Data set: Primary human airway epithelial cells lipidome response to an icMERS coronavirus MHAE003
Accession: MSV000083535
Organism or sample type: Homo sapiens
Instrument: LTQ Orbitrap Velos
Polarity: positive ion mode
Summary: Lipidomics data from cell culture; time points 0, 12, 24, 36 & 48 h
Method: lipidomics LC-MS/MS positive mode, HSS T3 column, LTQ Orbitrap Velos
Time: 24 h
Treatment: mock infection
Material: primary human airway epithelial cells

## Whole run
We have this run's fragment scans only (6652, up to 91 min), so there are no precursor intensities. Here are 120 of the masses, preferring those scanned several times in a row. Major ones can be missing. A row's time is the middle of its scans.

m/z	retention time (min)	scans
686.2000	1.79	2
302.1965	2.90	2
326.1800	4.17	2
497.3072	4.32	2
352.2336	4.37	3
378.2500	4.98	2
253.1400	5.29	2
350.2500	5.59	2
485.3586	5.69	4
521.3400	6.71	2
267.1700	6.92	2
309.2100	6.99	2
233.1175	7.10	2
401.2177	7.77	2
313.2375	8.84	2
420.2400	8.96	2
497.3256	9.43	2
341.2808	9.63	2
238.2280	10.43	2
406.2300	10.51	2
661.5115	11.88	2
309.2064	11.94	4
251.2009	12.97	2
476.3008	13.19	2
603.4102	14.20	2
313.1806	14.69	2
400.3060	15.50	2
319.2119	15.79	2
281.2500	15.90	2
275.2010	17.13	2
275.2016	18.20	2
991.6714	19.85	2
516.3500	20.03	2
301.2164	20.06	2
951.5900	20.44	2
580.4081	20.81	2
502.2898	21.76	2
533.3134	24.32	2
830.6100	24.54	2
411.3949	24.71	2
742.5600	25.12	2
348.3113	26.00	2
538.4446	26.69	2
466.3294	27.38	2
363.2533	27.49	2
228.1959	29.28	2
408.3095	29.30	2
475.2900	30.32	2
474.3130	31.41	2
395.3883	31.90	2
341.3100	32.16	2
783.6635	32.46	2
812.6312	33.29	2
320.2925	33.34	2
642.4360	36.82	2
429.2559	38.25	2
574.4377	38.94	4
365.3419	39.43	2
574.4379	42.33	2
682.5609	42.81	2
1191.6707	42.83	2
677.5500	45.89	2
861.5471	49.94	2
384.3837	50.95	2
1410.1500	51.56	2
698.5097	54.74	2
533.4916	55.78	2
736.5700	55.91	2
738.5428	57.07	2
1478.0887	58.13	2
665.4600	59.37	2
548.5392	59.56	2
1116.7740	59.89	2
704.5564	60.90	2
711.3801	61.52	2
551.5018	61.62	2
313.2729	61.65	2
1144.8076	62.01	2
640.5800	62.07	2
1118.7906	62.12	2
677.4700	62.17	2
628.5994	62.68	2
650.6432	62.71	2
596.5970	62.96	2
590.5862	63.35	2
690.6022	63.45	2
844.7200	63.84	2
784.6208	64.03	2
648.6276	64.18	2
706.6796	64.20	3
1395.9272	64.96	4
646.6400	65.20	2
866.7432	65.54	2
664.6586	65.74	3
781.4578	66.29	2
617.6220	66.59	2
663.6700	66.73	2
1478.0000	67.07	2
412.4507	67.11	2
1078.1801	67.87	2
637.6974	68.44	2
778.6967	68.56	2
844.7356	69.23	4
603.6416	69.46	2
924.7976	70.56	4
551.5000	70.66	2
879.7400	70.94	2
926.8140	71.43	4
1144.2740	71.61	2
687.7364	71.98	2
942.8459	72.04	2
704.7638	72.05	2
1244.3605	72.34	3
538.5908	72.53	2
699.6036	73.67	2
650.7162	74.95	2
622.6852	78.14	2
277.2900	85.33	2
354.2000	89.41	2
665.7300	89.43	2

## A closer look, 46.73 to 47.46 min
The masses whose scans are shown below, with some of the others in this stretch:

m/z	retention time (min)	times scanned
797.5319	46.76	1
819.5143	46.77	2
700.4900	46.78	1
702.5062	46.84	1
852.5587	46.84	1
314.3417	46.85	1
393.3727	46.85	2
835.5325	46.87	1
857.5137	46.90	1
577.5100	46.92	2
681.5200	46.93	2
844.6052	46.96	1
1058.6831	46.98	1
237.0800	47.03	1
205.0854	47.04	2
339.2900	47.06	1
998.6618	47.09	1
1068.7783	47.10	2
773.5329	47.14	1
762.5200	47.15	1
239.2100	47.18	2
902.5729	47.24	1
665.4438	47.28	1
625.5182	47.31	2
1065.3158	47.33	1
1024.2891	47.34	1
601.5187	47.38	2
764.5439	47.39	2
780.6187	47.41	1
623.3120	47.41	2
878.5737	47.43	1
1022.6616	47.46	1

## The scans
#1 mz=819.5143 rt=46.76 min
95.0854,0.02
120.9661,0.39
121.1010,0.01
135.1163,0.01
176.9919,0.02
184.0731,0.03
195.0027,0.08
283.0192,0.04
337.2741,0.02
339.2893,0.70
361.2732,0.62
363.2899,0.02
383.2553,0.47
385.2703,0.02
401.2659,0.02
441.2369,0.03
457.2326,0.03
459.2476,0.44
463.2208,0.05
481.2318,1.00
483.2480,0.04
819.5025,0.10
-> Assigned ions: 463.2208 C23H37NaO6P+, 195.0027 C3H9NaO6P+. C44H77NaO10P+; most likely C44H77O10P as [M+Na]+. No structure assigned.

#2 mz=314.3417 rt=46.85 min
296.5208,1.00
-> Ion formula probably C20H44NO+.

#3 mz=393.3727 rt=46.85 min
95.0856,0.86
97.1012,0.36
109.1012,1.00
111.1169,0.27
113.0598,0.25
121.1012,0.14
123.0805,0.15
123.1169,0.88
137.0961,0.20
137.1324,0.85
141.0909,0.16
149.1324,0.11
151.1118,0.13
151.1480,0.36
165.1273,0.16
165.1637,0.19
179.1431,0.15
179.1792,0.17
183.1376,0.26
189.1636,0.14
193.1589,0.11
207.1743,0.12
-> Ion formula probably C26H49O2+. This scan alone may not settle the call.

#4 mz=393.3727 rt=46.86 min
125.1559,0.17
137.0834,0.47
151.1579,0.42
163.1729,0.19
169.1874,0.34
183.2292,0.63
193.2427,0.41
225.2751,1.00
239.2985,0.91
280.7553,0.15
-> Ion formula probably C26H49O2+. This scan alone may not settle the call. Much of the strong signal is not assigned to this ion.

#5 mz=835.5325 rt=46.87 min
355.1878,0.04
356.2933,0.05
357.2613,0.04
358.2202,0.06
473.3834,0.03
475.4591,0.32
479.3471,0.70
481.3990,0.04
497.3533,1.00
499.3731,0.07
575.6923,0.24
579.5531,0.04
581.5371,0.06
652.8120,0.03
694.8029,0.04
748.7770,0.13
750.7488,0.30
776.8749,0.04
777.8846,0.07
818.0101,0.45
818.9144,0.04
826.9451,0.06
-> Ion formula probably C48H76NaO10+. This scan alone may not settle the call. Much of the strong signal is not assigned to this ion.

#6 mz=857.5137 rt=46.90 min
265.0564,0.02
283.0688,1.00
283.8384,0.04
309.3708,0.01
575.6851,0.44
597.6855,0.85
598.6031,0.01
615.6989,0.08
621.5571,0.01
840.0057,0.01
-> Ion formula probably C43H79NaO13P+. This scan alone may not settle the call. Much of the strong signal is not assigned to this ion.

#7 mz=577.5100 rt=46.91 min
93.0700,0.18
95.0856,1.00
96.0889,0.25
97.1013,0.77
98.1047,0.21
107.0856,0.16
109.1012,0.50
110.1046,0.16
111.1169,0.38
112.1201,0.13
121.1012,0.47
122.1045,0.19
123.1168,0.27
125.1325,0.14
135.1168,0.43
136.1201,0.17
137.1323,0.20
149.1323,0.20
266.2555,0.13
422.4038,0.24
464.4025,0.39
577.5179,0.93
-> Small ions: 135.1168 C10H15+, 121.1012 C9H13+, 109.1012 C8H13+, 97.1013 C7H13+, 95.0856 C7H11+.

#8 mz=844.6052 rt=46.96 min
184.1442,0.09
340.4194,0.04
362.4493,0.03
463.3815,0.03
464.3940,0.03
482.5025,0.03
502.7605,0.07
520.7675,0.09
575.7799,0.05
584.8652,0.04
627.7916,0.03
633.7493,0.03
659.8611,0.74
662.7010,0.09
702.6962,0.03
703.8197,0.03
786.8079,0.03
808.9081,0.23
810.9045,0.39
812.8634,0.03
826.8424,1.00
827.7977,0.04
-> Ion formula C46H87NO10P+; adduct and structure open. This scan alone may not settle the call. Much of the strong signal is not assigned to this ion.

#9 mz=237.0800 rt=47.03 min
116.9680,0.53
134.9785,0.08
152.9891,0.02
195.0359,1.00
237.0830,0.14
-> Likely inorganic or metal-containing ion.

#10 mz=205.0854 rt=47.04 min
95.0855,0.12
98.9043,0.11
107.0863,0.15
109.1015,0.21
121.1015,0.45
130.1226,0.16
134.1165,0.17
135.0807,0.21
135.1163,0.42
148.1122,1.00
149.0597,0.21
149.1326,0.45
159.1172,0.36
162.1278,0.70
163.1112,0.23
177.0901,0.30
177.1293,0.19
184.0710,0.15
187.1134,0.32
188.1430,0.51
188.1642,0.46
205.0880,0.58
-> Losses from the precursor: CO to 177.0901. Ion formula probably C12H13O3+. This scan alone may not settle the call.

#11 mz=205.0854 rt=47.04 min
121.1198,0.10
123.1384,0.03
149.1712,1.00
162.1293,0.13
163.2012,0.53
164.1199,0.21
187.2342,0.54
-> Ion formula probably C12H13O3+. This scan alone may not settle the call. Much of the strong signal is not assigned to this ion.

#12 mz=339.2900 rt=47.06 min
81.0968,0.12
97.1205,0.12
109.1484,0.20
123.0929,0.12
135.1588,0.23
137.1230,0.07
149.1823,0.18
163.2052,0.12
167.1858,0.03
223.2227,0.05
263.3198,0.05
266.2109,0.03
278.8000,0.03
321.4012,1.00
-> Ion formula probably C21H39O3+. This scan alone may not settle the call. Much of the strong signal is not assigned to this ion.

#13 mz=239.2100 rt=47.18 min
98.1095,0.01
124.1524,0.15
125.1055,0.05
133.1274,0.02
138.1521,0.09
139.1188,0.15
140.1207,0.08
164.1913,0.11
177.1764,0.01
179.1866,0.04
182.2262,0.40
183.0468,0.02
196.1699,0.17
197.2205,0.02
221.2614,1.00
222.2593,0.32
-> Ion formula C14H27N2O+; adduct and structure open. This scan alone may not settle the call. Much of the strong signal is not assigned to this ion.

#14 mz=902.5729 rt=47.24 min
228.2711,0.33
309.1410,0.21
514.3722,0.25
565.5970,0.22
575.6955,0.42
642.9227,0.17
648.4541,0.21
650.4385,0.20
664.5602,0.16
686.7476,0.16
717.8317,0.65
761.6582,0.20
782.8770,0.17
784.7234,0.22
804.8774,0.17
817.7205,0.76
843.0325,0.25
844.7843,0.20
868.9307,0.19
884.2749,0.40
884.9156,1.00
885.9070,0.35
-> Assigned ions: 650.4385 C33H65NO9P+, 514.3722 C28H52NO7+. Ion formula probably C47H85NO13P+. Much of the strong signal is not assigned to this ion.

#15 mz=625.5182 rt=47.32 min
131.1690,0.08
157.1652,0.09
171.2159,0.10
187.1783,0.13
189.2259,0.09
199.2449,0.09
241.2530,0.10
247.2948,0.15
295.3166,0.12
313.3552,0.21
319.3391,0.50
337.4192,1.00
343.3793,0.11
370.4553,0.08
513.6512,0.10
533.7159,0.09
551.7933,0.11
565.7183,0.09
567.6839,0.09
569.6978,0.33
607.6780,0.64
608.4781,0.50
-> Ion formula probably C41H69O4+.

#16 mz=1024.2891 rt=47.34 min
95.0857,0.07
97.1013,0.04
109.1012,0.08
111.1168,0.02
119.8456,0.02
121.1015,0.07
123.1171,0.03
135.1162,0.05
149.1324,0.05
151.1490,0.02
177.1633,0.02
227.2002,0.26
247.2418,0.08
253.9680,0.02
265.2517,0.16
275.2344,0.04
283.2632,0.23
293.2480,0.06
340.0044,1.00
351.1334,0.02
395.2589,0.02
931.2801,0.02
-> Small ions: 121.1015 C9H13+, 109.1012 C8H13+, 95.0857 C7H11+.

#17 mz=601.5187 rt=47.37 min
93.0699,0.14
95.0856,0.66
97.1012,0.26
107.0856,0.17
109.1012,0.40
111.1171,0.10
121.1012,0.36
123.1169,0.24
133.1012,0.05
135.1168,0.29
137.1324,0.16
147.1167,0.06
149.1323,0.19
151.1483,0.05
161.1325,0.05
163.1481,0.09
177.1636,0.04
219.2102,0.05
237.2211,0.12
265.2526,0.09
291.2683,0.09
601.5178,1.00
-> Peaks explained: 109.1012 C8H13+, 95.0856 C7H11+. C39H69O4+; most likely C39H70O5 as [M+H-H2O]+. No structure assigned.

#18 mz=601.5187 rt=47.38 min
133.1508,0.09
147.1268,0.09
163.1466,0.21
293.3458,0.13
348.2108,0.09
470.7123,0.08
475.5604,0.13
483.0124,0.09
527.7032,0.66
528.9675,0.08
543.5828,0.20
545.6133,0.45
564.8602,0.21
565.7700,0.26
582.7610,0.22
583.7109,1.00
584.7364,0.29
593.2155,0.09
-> Ion formula probably C39H69O4+. This scan alone may not settle the call.

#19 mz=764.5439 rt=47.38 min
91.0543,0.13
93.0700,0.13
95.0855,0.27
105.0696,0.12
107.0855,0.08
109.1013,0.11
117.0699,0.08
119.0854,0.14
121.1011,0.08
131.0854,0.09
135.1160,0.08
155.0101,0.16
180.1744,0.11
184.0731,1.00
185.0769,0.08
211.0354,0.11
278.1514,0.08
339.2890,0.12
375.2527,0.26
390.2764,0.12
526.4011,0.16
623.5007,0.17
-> Ion formula probably C40H79NO10P+. This scan alone may not settle the call.

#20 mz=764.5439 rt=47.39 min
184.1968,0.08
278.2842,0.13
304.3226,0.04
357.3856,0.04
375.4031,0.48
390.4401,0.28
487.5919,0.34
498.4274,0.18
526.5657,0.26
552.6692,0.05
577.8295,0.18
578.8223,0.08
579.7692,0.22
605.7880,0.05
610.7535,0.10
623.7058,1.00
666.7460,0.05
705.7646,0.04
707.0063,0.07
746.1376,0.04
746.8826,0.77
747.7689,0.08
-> Ion formula probably C40H79NO10P+. Much of the strong signal is not assigned to this ion.

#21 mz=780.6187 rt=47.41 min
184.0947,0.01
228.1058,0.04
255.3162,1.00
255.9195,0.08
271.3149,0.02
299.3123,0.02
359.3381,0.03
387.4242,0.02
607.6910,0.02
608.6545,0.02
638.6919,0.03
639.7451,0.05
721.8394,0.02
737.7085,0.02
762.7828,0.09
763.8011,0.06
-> Ion formula C42H86NO11+; adduct and structure open. This scan alone may not settle the call. Much of the strong signal is not assigned to this ion.

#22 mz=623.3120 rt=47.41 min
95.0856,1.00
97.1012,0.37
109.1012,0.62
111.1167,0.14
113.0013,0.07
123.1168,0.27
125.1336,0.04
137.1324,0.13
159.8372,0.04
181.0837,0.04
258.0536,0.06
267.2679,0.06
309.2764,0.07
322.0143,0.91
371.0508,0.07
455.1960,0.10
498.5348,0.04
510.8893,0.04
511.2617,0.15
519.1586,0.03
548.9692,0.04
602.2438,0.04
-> Small ions: 123.1168 C9H15+, 111.1167 C8H15+, 109.1012 C8H13+, 97.1012 C7H13+, 95.0856 C7H11+.

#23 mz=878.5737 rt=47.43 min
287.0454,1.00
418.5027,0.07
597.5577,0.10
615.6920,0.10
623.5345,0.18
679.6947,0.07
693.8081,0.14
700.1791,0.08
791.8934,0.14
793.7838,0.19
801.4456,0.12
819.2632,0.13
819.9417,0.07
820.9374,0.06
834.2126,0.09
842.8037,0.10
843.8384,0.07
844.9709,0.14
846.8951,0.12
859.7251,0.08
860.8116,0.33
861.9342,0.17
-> Peaks explained: 597.5577 C41H73O2+, 287.0454 C15H12O4P+. Ion formula probably C45H85NO13P+.

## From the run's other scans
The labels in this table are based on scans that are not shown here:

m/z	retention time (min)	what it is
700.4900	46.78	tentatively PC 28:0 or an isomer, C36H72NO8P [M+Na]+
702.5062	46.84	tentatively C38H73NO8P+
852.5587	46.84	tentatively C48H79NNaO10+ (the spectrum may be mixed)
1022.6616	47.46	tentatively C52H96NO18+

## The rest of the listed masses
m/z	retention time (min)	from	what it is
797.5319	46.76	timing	probably [M+H]+ of the molecule that gives 819.5143 (C44H77O10P)
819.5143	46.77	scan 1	probably C44H77O10P [M+Na]+
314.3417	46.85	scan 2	tentatively C20H44NO+
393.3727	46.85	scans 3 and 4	tentatively C26H49O2+
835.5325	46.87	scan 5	tentatively C48H76NaO10+ (the spectrum may be mixed)
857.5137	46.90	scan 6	tentatively C43H79NaO13P+ (the spectrum may be mixed)
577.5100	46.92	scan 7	not assigned
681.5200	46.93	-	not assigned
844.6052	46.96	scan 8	probably C46H87NO10P+ (the spectrum may be mixed)
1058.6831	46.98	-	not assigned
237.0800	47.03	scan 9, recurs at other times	probably an inorganic or metal-containing ion (perhaps background, or a peak's tail)
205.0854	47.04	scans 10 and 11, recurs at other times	tentatively C12H13O3+ (perhaps background, or a peak's tail)
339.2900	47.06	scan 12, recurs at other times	tentatively C21H39O3+ (the spectrum may be mixed) (perhaps background, or a peak's tail)
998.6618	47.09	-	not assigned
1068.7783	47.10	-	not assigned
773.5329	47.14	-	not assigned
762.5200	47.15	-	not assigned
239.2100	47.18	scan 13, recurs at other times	probably C14H27N2O+ (the spectrum may be mixed) (perhaps background, or a peak's tail)
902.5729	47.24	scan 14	tentatively C47H85NO13P+ (the spectrum may be mixed)
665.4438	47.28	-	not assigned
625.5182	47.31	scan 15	tentatively C41H69O4+
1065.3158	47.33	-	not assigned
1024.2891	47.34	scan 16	not assigned
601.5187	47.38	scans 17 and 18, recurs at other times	probably C39H70O5 [M+H-H2O]+ (perhaps background, or a peak's tail)
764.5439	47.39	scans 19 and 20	tentatively C40H79NO10P+
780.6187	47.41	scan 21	probably C42H86NO11+ (the spectrum may be mixed)
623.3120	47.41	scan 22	not assigned
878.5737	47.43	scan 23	tentatively C45H85NO13P+

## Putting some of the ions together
- At 46.77 min, 2 masses probably come from one molecule, C44H77O10P: 819.5143 [M+Na]+ and 797.5319 [M+H]+.